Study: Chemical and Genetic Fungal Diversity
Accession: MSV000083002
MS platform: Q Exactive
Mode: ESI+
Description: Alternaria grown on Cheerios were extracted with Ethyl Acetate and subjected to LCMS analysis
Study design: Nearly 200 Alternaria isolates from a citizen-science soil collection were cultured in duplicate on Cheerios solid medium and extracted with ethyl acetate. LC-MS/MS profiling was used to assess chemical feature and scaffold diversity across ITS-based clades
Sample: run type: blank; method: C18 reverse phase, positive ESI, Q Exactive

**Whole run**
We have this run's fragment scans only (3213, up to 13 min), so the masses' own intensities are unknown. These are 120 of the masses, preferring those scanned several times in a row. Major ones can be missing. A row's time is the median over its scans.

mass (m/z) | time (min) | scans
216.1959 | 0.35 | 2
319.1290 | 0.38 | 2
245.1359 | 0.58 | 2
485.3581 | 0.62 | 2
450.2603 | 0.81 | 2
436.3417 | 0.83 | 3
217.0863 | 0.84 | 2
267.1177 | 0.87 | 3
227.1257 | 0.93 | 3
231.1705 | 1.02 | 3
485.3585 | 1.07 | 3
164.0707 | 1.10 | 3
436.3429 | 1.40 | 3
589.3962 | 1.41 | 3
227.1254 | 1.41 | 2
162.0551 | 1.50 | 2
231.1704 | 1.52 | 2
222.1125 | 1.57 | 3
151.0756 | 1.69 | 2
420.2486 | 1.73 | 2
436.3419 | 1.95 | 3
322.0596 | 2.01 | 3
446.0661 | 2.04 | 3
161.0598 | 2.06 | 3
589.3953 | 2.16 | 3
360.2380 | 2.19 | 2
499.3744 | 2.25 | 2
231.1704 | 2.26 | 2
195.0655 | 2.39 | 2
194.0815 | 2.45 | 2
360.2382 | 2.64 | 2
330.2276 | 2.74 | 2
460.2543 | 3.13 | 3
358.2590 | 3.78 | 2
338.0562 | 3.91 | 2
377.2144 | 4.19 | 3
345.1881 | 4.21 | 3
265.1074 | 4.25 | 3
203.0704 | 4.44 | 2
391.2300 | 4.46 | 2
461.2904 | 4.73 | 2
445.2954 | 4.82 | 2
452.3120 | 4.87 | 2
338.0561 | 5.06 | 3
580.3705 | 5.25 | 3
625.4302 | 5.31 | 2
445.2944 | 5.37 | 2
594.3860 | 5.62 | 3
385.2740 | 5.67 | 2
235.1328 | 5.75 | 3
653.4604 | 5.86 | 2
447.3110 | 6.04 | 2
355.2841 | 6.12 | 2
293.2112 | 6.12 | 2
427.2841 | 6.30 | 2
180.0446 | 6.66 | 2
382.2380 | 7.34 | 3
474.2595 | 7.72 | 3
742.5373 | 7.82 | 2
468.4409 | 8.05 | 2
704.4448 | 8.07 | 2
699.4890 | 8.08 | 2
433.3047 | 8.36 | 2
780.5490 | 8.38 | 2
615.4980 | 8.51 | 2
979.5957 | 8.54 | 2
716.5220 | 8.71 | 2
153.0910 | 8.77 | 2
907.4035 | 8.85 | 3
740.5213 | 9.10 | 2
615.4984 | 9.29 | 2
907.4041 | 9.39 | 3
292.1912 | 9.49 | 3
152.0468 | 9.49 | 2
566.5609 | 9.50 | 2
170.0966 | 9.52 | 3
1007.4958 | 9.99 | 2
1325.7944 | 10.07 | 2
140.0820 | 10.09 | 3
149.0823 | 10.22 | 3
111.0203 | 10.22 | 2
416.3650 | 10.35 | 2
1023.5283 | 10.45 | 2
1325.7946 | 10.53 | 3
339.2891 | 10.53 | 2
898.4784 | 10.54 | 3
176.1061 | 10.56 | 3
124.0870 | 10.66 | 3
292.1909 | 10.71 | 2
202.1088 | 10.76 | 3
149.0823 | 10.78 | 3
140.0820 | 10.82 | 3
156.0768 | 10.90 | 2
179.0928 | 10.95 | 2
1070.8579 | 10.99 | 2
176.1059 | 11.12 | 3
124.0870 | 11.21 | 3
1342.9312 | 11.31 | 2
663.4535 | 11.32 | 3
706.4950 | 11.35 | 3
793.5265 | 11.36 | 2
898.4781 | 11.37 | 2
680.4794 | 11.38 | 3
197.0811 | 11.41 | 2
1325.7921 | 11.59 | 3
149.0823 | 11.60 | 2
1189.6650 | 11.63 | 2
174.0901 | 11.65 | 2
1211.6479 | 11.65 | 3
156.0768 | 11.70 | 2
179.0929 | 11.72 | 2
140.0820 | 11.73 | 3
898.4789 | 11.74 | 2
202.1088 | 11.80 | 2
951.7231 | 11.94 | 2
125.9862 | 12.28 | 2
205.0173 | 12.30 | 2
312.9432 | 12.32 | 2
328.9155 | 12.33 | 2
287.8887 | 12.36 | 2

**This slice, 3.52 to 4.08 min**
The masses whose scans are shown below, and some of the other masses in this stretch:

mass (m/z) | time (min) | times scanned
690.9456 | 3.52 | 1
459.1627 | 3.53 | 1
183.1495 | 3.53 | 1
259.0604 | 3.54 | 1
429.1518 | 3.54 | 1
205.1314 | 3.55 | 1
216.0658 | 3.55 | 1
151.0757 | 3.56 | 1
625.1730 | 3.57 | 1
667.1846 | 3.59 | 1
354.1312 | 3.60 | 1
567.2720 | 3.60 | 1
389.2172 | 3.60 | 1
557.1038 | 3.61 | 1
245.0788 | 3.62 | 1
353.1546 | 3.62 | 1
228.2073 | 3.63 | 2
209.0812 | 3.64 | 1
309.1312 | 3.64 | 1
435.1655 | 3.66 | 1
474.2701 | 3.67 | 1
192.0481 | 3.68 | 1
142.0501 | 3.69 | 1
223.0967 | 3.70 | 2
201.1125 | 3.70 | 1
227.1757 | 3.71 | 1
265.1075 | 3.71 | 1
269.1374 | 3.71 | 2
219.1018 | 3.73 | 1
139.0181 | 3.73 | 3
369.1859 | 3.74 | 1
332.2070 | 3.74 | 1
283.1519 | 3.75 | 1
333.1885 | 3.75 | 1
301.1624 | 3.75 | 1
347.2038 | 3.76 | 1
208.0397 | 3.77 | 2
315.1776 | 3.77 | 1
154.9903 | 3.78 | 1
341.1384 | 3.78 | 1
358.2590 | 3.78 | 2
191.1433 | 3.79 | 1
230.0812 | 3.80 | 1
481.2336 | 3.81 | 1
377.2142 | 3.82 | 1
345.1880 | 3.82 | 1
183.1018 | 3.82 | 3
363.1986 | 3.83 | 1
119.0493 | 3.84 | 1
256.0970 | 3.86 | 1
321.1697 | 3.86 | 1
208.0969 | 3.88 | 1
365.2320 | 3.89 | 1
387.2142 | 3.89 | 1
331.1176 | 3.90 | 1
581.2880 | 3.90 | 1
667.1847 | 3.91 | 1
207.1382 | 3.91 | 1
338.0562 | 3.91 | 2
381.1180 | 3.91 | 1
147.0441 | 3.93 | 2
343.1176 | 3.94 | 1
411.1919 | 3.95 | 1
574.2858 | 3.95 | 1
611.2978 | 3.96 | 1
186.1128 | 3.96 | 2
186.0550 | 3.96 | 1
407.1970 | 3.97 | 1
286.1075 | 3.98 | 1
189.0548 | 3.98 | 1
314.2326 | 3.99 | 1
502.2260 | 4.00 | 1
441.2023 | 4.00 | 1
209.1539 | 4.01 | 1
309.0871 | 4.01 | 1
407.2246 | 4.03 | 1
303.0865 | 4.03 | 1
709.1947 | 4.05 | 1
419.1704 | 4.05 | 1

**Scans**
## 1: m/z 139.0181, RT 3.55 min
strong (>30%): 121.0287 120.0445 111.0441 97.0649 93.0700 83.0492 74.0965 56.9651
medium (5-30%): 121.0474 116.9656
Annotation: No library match. Formula: undetermined.

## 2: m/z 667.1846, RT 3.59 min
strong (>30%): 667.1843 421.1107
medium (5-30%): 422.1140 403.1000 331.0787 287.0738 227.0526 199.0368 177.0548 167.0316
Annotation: Tentatively COc1cc(C=CC(=O)OC2C(O)C(CO)OC2(COC(C)=O)OC2OC(COC(C)=O)C(O)C(O)C2OC(C)=O)ccc1O or a related isomer (C28H36O17, [M+Na]+). Likely class: Carboxylic acids and derivatives.
Peak assignments: m/z 667.1843 precursor; m/z 421.1107 C18H22NaO10+; m/z 403.1000 C18H20NaO9+; m/z 331.0787 C15H16NaO7+; m/z 287.0738 C10H16NaO8+; m/z 227.0526 C8H12NaO6+; m/z 199.0368 C10H8NaO3+; m/z 177.0548 C10H9O3+; m/z 167.0316 C6H8NaO4+

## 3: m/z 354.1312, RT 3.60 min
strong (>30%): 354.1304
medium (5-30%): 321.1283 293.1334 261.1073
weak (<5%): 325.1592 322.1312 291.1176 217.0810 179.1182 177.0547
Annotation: Best ion formula, uncertain: C18H21NNaO5+. This ion alone may not settle the call.

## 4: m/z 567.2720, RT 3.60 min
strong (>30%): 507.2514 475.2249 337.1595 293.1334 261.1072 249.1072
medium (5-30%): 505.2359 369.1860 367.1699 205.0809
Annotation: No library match. Formula: undetermined. Mass differences fit C2H4O2 to 507.2514.

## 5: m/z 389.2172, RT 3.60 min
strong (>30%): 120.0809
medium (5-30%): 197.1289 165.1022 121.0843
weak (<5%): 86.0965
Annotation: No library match. Formula: undetermined. Fragments with one fitting formula: 165.1022 C9H13N2O+, 120.0809 C8H10N+. Possible markers: 120.0809 (phenylalanine immonium).

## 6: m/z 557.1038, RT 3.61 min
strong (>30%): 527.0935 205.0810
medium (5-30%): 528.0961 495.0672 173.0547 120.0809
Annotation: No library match. Formula: undetermined. Mass differences fit CH2O to 527.0935. Fragments with one fitting formula: 120.0809 C8H10N+. Possible markers: 120.0809 (phenylalanine immonium).

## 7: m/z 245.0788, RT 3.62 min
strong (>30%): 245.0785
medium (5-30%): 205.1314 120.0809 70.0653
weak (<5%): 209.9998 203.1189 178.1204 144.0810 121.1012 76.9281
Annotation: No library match. Formula: undetermined. Fragments with one fitting formula: 121.1012 C9H13+, 70.0653 C4H8N+. Possible markers: 70.0653 (proline immonium).

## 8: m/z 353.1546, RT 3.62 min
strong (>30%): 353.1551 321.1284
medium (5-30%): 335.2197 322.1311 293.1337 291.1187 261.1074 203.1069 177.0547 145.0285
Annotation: Best ion formula, uncertain: C12H22N6NaO5+. This ion alone may not settle the call.
Peak assignments: m/z 353.1551 precursor; m/z 321.1284 C11H18N6NaO4+ (CH4O lost); m/z 293.1337 C10H18N6NaO3+ (C2H4O2 lost); m/z 291.1187 C10H16N6NaO3+ (C2H6O2 lost); m/z 261.1074 C9H14N6NaO2+ (C3H8O3 lost)

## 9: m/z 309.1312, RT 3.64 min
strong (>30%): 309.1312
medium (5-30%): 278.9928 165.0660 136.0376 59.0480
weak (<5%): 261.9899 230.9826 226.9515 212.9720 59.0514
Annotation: The ion is C14H22NaO6+. This ion alone may not settle the call.

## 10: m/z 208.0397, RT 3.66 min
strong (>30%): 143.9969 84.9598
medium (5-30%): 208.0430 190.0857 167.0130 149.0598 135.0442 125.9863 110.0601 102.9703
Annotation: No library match. Formula: undetermined.

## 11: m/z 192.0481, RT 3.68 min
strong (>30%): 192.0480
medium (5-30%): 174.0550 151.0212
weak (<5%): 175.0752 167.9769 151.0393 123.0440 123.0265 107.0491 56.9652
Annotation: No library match. Formula: undetermined. Fragments with one fitting formula: 107.0491 C7H7O+.

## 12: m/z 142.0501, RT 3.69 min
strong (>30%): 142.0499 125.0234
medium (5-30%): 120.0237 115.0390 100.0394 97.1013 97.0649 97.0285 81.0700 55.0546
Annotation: The ion is C6H8NO3+. A better scan would help confirm this.

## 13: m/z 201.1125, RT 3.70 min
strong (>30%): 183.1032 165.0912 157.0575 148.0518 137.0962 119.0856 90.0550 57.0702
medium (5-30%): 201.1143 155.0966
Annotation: Ion C10H17O4+, likely [M+H]+ of C10H16O4; structure open.

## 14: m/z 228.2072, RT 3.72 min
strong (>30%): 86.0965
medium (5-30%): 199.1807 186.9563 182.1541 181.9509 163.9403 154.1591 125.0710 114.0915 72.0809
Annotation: The ion is C12H26N3O+. A better scan would help confirm this.
Peak assignments: m/z 199.1807 C11H23N2O+ (CH3N lost); m/z 182.1541 C11H20NO+ (CH6N2 lost); m/z 154.1591 C10H20N+ (C2H6N2O lost); m/z 125.0710 C6H9N2O+; m/z 114.0915 C6H12NO+; m/z 86.0965 C5H12N+; m/z 72.0809 C4H10N+

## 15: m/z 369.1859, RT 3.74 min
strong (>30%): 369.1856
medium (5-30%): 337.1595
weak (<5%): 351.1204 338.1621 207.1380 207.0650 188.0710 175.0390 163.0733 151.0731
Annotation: Tentatively COCNc1nc(N(COC)COC)nc(N(COC)COC)n1 (C13H26N6O5, [M+Na]+). This ion alone may not settle the call.
Peak assignments: m/z 369.1856 precursor; m/z 337.1595 C12H22N6NaO4+ (CH4O lost)

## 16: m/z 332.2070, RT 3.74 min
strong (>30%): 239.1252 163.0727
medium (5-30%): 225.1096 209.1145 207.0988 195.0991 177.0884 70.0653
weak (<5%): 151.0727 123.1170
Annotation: Best ion formula, uncertain: C16H30NO6+. This ion alone may not settle the call. Much of the strong signal is not assigned to this ion.

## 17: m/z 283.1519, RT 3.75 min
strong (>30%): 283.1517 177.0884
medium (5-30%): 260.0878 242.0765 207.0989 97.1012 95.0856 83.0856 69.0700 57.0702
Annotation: Best ion formula, uncertain: C13H24NaO5+. This ion alone may not settle the call.
Peak assignments: m/z 283.1517 precursor; m/z 207.0989 C10H16NaO3+ (C3H8O2 lost); m/z 177.0884 C9H14NaO2+; m/z 97.1012 C7H13+; m/z 95.0856 C7H11+; m/z 83.0856 C6H11+; m/z 69.0700 C5H9+; m/z 57.0702 C4H9+

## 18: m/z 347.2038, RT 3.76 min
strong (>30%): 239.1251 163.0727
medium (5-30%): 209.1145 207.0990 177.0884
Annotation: Appears at about the same time as scan 15, and the two masses fit one molecule, C13H26N6O5, as [M+Na]+ there and [M+H]+ here. Tentatively COCNc1nc(N(COC)COC)nc(N(COC)COC)n1 (C13H26N6O5, [M+H]+). Likely class: Triazines.
Peak assignments: m/z 177.0884 C7H9N6+; m/z 163.0727 C6H7N6+
Structure candidates for C13H26N6O5 [M+H]+, most likely first: 0.69 COCNc1nc(N(COC)COC)nc(N(COC)COC)n1; 0.31 other

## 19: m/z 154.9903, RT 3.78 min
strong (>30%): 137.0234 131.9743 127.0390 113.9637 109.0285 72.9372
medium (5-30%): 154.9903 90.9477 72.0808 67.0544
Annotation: Likely iron adduct ion: FeC4H7N2O+.

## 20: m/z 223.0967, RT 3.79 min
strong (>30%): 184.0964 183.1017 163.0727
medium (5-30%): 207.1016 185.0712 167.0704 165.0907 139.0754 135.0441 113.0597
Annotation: Ion C12H15O4+, likely [M+H]+ of C12H14O4; structure open.

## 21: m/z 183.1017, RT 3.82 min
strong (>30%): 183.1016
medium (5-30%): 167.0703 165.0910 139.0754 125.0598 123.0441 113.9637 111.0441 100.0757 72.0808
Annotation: The ion is C10H15O3+.
Peak assignments: m/z 183.1016 precursor; m/z 167.0703 C9H11O3+ (CH4 lost); m/z 165.0910 C10H13O2+ (H2O lost); m/z 139.0754 C8H11O2+ (C2H4O lost); m/z 125.0598 C7H9O2+ (C3H6O lost); m/z 123.0441 C7H7O2+ (C3H8O lost); m/z 111.0441 C6H7O2+ (C4H8O lost)

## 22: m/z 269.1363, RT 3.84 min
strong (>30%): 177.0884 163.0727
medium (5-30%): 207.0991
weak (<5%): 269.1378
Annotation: Best ion formula, uncertain: C12H22NaO5+. This ion alone may not settle the call.
Peak assignments: m/z 269.1378 precursor; m/z 207.0991 C10H16NaO3+ (C2H6O2 lost); m/z 177.0884 C9H14NaO2+ (C3H8O3 lost); m/z 163.0727 C8H12NaO2+

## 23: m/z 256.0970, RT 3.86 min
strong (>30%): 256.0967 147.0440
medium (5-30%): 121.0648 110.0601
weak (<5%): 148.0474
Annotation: Ion C15H14NO3+, likely [M+H]+ of C15H13NO3; structure open. Likely class: Cinnamic acids and derivatives.
Peak assignments: m/z 256.0967 precursor; m/z 147.0440 C9H7O2+; m/z 121.0648 C8H9O+; m/z 110.0601 C6H8NO+
Structure candidates for C15H13NO3 [M+H]+, most likely first: 0.18 N,3-bis(4-hydroxyphenyl)prop-2-enamide, O=C(C=Cc1ccc(O)cc1)Nc1ccc(O)cc1; 0.04 N-(3-hydroxyphenyl)-3-(4-hydroxyphenyl)prop-2-enamide, O=C(C=Cc1ccc(O)cc1)Nc1cccc(O)c1; 0.78 other

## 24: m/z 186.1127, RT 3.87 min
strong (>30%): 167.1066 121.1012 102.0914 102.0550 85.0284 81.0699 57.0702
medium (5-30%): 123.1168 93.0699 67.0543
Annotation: Ion C9H16NO3+, likely [M+H]+ of C9H15NO3; structure open.
Peak assignments: m/z 102.0914 C5H12NO+ (C4H4O2 lost); m/z 102.0550 C4H8NO2+ (C5H8O lost); m/z 93.0699 C7H9+ (C2H7NO3 lost); m/z 85.0284 C4H5O2+; m/z 81.0699 C6H9+; m/z 67.0543 C5H7+; m/z 57.0702 C4H9+
Structure candidates for C9H15NO3 [M+H]+, most likely first: 0.07 CC(=O)CC(=O)NC(=O)CC(C)C (in silico); 0.06 2-methyl-N-(3-oxobutanoyl)butanamide, CCC(C)C(=O)NC(=O)CC(C)=O; 0.04 N-(3-oxobutanoyl)pentanamide, CCCCC(=O)NC(=O)CC(C)=O; 0.83 other

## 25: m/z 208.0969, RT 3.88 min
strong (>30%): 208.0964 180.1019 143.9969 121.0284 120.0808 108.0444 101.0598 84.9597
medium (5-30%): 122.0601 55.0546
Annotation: The ion is C11H14NO3+.
Peak assignments: m/z 208.0964 precursor; m/z 180.1019 C10H14NO2+ (CO lost); m/z 122.0601 C7H8NO+ (C4H6O2 lost); m/z 121.0284 C7H5O2+ (C4H9NO lost); m/z 120.0808 C8H10N+ (C3H4O3 lost); m/z 108.0444 C6H6NO+; m/z 101.0598 C5H9O2+; m/z 55.0546 C4H7+
Structure candidates for C11H15NO4 [M+H-H2O]+, most likely first: 0.13 5-[2-formyl-5-(hydroxymethyl)pyrrol-1-yl]pentanoic acid, O=Cc1ccc(CO)n1CCCCC(=O)O (in silico); 0.87 other

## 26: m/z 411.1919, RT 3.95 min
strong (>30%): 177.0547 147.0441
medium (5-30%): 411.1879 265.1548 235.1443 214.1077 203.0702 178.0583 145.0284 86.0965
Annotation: Tentatively COc1cc(C=CC(=O)NCCCCNC(=O)C=Cc2ccc(O)cc2)ccc1O (C23H26N2O5, [M+H]+). Likely class: Cinnamic acids and derivatives.
Peak assignments: m/z 411.1879 precursor; m/z 265.1548 C14H21N2O3+; m/z 235.1443 C13H19N2O2+; m/z 214.1077 C10H16NO4+; m/z 203.0702 C12H11O3+; m/z 177.0547 C10H9O3+; m/z 147.0441 C9H7O2+; m/z 145.0284 C9H5O2+; m/z 86.0965 C5H12N+
Structure candidates for C23H26N2O5 [M+H]+, most likely first: 0.69 COc1cc(C=CC(=O)NCCCCNC(=O)C=Cc2ccc(O)cc2)ccc1O; 0.04 Coumaroyl feruloylputrescine, COc1cc(C=CC(=O)N(CCCCN)C(=O)C=Cc2ccc(O)cc2)ccc1O; 0.27 other

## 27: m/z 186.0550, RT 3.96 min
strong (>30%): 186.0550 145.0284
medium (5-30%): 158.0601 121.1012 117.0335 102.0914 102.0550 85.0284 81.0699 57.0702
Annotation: Best ion formula, uncertain: C11H8NO2+.
Peak assignments: m/z 186.0550 precursor; m/z 158.0601 C10H8NO+ (CO lost); m/z 145.0284 C9H5O2+ (C2H3N lost); m/z 117.0335 C8H5O+ (C3H3NO lost)

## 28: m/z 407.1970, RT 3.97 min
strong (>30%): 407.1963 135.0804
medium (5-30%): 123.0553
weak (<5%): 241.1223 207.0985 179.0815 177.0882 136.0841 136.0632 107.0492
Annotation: Best ion formula, uncertain: C24H27N2O4+.
Peak assignments: m/z 407.1963 precursor; m/z 241.1223 C16H17O2+; m/z 179.0815 C9H11N2O2+; m/z 136.0632 C7H8N2O+•; m/z 135.0804 C9H11O+; m/z 123.0553 C6H7N2O+; m/z 107.0492 C7H7O+
Structure candidates for C24H27N2O4 [M]+, most likely first: 0.15 CC(C)(c1ccc(O)cc1)c1ccc(OCC(O)C[n+]2cccc(C(N)=O)c2)cc1 (in silico); 0.85 other

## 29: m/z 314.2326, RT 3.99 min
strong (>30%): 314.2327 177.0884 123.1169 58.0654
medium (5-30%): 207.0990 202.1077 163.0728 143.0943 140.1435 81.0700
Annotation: The ion is C17H32NO4+.
Peak assignments: m/z 314.2327 precursor; m/z 202.1077 C9H16NO4+; m/z 140.1435 C9H18N+; m/z 123.1169 C9H15+; m/z 81.0700 C6H9+; m/z 58.0654 C3H8N+

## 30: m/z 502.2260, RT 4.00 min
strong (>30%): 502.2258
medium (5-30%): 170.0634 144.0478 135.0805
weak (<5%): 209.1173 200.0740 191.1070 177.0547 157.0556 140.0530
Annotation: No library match. Candidate ion formulas, none certain: C27H36NO6S+, score 0.78. If C27H36NO6S+: fragment formulas: 209.1173 C12H17O3+, 200.0740 C9H14NO2S+, 191.1070 C12H15O2+, 177.0547 C10H9O3+, 170.0634 C8H12NOS+, 144.0478 C6H10NOS+, 140.0530 C7H10NS+, 135.0805 C9H11O+.

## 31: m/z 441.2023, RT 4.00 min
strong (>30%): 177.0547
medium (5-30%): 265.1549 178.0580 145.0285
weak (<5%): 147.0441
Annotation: [M+H]+ of Diferuloyl putrescine (C24H28N2O6); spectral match. COc1cc(C=CC(=O)NCCCCNC(=O)C=Cc2ccc(O)c(OC)c2)ccc1O. Compound class: Benzenoids / Phenols.
Peak assignments: m/z 265.1549 C14H21N2O3+ (*NCCCCNC(=O)C=Cc1ccc(O)c(OC)c1); m/z 177.0547 C10H9O3+ feruloyl acylium; m/z 145.0285 C9H5O2+

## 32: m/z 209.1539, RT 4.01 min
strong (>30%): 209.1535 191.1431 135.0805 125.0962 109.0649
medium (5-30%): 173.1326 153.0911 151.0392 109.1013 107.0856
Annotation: The ion is C13H21O2+.
Peak assignments: m/z 209.1535 precursor; m/z 191.1431 C13H19O+ (H2O lost); m/z 173.1326 C13H17+ (2 H2O lost); m/z 153.0911 C9H13O2+ (C4H8 lost); m/z 135.0805 C9H11O+ (C4H10O lost); m/z 125.0962 C8H13O+ (C5H8O lost); m/z 109.1013 C8H13+; m/z 109.0649 C7H9O+; m/z 107.0856 C8H11+

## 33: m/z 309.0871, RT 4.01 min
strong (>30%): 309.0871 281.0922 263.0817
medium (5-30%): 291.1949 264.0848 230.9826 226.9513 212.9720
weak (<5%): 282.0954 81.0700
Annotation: Likely Flazin, O=C(O)c1cc2c([nH]c3ccccc32)c(-c2ccc(CO)o2)n1 (C17H12N2O4, [M+H]+). Likely class: Harmala alkaloids.
Peak assignments: m/z 309.0871 precursor; m/z 281.0922 C16H13N2O3+ (CO lost); m/z 263.0817 C16H11N2O2+ (CH2O2 lost)
Structure candidates for C17H12N2O4 [M+H]+, most likely first: 0.77 Flazin, O=C(O)c1cc2c([nH]c3ccccc32)c(-c2ccc(CO)o2)n1; 0.23 other

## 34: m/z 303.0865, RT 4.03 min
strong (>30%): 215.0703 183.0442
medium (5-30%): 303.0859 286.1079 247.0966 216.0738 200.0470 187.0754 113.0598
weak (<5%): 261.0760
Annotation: Tentatively COc1cc(C=O)cc(-c2cc(C=O)cc(OC)c2O)c1O or a related isomer (C16H14O6, [M+H]+).
Peak assignments: m/z 303.0859 precursor; m/z 261.0760 C14H13O5+ (C2H2O lost); m/z 247.0966 C14H15O4+ (C2O2 lost); m/z 215.0703 C13H11O3+ (C3H4O3 lost); m/z 187.0754 C12H11O2+; m/z 183.0442 C12H7O2+; m/z 113.0598 C6H9O2+
Structure candidates for C16H14O6 [M+H]+, most likely first: 0.42 COc1cc(C=O)cc(-c2cc(C=O)cc(OC)c2O)c1O; 0.58 other

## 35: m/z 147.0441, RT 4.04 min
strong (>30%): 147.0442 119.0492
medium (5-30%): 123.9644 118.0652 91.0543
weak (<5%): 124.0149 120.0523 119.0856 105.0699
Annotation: The ion is C9H7O2+.
Peak assignments: m/z 147.0442 precursor; m/z 119.0492 C8H7O+ (CO lost); m/z 91.0543 C7H7+ (C2O2 lost)

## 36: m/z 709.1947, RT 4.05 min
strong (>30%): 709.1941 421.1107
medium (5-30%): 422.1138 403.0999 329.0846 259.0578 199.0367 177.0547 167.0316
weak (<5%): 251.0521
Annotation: Ion C30H38NaO18+, likely [M+Na]+ of C30H38O18; structure open. Likely class: Carboxylic acids and derivatives.
Peak assignments: m/z 709.1941 precursor; m/z 421.1107 C18H22NaO10+; m/z 403.0999 C18H20NaO9+; m/z 329.0846 C12H18NaO9+; m/z 259.0578 C12H12NaO5+; m/z 251.0521 C10H12NaO6+; m/z 199.0367 C10H8NaO3+; m/z 177.0547 C10H9O3+; m/z 167.0316 C6H8NaO4+
Structure candidates for C30H38O18 [M+Na]+, most likely first: 0.15 COc1cc(C=CC(=O)OCC2OC(COC(C)=O)(OC3OC(COC(C)=O)C(OC(C)=O)C(OC(C)=O)C3O)C(O)C2O)ccc1O (in silico); 0.05 COc1cc(C=CC(=O)OC2C(O)C(CO)OC2(COC(C)=O)OC2OC(COC(C)=O)C(O)C(OC(C)=O)C2OC(C)=O)ccc1O; 0.05 COc1cc(C=CC(=O)OCC2OC(COC(C)=O)(OC3OC(COC(C)=O)C(OC(C)=O)C(O)C3OC(C)=O)C(O)C2O)ccc1O; 0.75 other

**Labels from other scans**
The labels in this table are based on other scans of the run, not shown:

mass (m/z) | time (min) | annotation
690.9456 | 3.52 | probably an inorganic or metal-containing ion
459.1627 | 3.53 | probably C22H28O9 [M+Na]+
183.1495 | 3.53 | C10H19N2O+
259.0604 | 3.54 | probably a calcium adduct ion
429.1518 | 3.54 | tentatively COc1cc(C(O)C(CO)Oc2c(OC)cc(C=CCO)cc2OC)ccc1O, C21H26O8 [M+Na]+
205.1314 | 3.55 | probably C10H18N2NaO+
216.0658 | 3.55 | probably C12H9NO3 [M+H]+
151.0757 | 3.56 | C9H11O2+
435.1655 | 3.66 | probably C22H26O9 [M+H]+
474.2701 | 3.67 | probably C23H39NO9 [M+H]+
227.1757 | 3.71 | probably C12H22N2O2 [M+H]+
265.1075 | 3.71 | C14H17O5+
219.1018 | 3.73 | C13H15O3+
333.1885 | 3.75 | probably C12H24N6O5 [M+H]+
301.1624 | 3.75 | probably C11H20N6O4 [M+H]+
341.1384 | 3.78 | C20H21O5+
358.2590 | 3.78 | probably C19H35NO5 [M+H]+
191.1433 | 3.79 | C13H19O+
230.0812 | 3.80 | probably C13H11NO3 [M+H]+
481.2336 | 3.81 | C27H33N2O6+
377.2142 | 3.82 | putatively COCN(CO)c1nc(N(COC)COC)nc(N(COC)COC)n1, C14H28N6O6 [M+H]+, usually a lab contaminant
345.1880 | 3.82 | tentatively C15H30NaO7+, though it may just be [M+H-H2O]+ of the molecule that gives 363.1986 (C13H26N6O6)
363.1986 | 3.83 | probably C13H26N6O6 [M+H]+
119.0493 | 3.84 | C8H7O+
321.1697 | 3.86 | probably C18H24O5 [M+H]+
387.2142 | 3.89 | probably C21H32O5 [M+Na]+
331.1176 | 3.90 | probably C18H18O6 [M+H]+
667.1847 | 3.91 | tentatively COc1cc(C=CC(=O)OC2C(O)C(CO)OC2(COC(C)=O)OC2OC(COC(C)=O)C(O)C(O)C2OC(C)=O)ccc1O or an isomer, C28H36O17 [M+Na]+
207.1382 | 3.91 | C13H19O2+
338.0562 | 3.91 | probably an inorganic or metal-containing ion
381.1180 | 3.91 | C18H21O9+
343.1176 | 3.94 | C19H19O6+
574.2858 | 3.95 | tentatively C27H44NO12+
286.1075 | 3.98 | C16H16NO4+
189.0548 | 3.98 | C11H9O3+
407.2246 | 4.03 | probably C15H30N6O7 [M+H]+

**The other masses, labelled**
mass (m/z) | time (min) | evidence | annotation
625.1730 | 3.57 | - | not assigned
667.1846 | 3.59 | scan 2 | tentatively COc1cc(C=CC(=O)OC2C(O)C(CO)OC2(COC(C)=O)OC2OC(COC(C)=O)C(O)C(O)C2OC(C)=O)ccc1O or an isomer, C28H36O17 [M+Na]+
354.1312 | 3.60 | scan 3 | tentatively C18H21NNaO5+
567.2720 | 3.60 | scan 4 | not assigned
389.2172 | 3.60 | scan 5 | not assigned
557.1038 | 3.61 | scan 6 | not assigned
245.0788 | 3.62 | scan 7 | not assigned
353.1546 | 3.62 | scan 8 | tentatively C12H22N6NaO5+
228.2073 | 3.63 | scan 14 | probably C12H26N3O+
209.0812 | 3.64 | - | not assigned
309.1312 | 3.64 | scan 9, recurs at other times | probably C14H22NaO6+ (perhaps background, or a peak's tail)
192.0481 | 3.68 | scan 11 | not assigned
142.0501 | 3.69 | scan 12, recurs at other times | probably C6H8NO3+ (perhaps background, or a peak's tail)
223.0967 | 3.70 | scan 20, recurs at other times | probably C12H14O4 [M+H]+ (perhaps background, or a peak's tail)
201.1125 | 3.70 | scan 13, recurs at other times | probably C10H16O4 [M+H]+ (perhaps background, or a peak's tail)
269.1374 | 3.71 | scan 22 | tentatively C12H22NaO5+
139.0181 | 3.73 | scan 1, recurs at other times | not assigned (perhaps background, or a peak's tail)
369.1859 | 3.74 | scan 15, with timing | probably [M+Na]+ of the molecule that gives 347.2038 (tentatively COCNc1nc(N(COC)COC)nc(N(COC)COC)n1), usually a lab contaminant
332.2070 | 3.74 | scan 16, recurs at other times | tentatively C16H30NO6+ (the spectrum may be mixed) (perhaps background, or a peak's tail)
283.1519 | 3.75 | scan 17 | tentatively C13H24NaO5+
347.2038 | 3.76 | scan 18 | tentatively COCNc1nc(N(COC)COC)nc(N(COC)COC)n1, C13H26N6O5 [M+H]+, usually a lab contaminant
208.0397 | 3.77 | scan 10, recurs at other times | not assigned (perhaps background, or a peak's tail)
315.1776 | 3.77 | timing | probably [M+H-H2O]+ of the molecule that gives 333.1885 (C12H24N6O5)
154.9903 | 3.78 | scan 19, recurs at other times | probably an iron adduct ion (perhaps background, or a peak's tail)
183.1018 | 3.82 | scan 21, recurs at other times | C10H15O3+ (perhaps background, or a peak's tail)
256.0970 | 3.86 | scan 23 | probably C15H13NO3 [M+H]+
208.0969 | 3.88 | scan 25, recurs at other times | C11H14NO3+ (perhaps background, or a peak's tail)
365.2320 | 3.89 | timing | probably [M+H]+ of the molecule that gives 387.2142 (C21H32O5)
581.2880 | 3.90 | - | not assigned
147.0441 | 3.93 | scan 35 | C9H7O2+
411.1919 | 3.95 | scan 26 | tentatively COc1cc(C=CC(=O)NCCCCNC(=O)C=Cc2ccc(O)cc2)ccc1O, C23H26N2O5 [M+H]+
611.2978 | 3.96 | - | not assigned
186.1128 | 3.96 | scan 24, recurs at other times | probably C9H15NO3 [M+H]+ (perhaps background, or a peak's tail)
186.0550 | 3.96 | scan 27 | tentatively C11H8NO2+
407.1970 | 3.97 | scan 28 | tentatively C24H27N2O4+
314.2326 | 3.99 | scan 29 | C17H32NO4+
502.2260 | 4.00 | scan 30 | not assigned
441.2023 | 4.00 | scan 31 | putatively Diferuloyl putrescine, C24H28N2O6 [M+H]+
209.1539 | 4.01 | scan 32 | C13H21O2+
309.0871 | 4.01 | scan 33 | likely Flazin, C17H12N2O4 [M+H]+
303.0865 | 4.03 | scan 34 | tentatively COc1cc(C=O)cc(-c2cc(C=O)cc(OC)c2O)c1O or an isomer, C16H14O6 [M+H]+
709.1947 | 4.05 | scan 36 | probably C30H38O18 [M+Na]+
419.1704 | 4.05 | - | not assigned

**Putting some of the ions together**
- At 3.75 min, 2 masses probably come from one molecule, C12H24N6O5: 333.1885 [M+H]+ and 315.1776 [M+H-H2O]+.
- At 3.76 min, 2 masses probably come from one molecule, tentatively COCNc1nc(N(COC)COC)nc(N(COC)COC)n1 (C13H26N6O5), usually a lab contaminant: 347.2038 [M+H]+ and 369.1859 [M+Na]+.
- At 3.89 min, 2 masses probably come from one molecule, C21H32O5: 387.2142 [M+Na]+ and 365.2320 [M+H]+.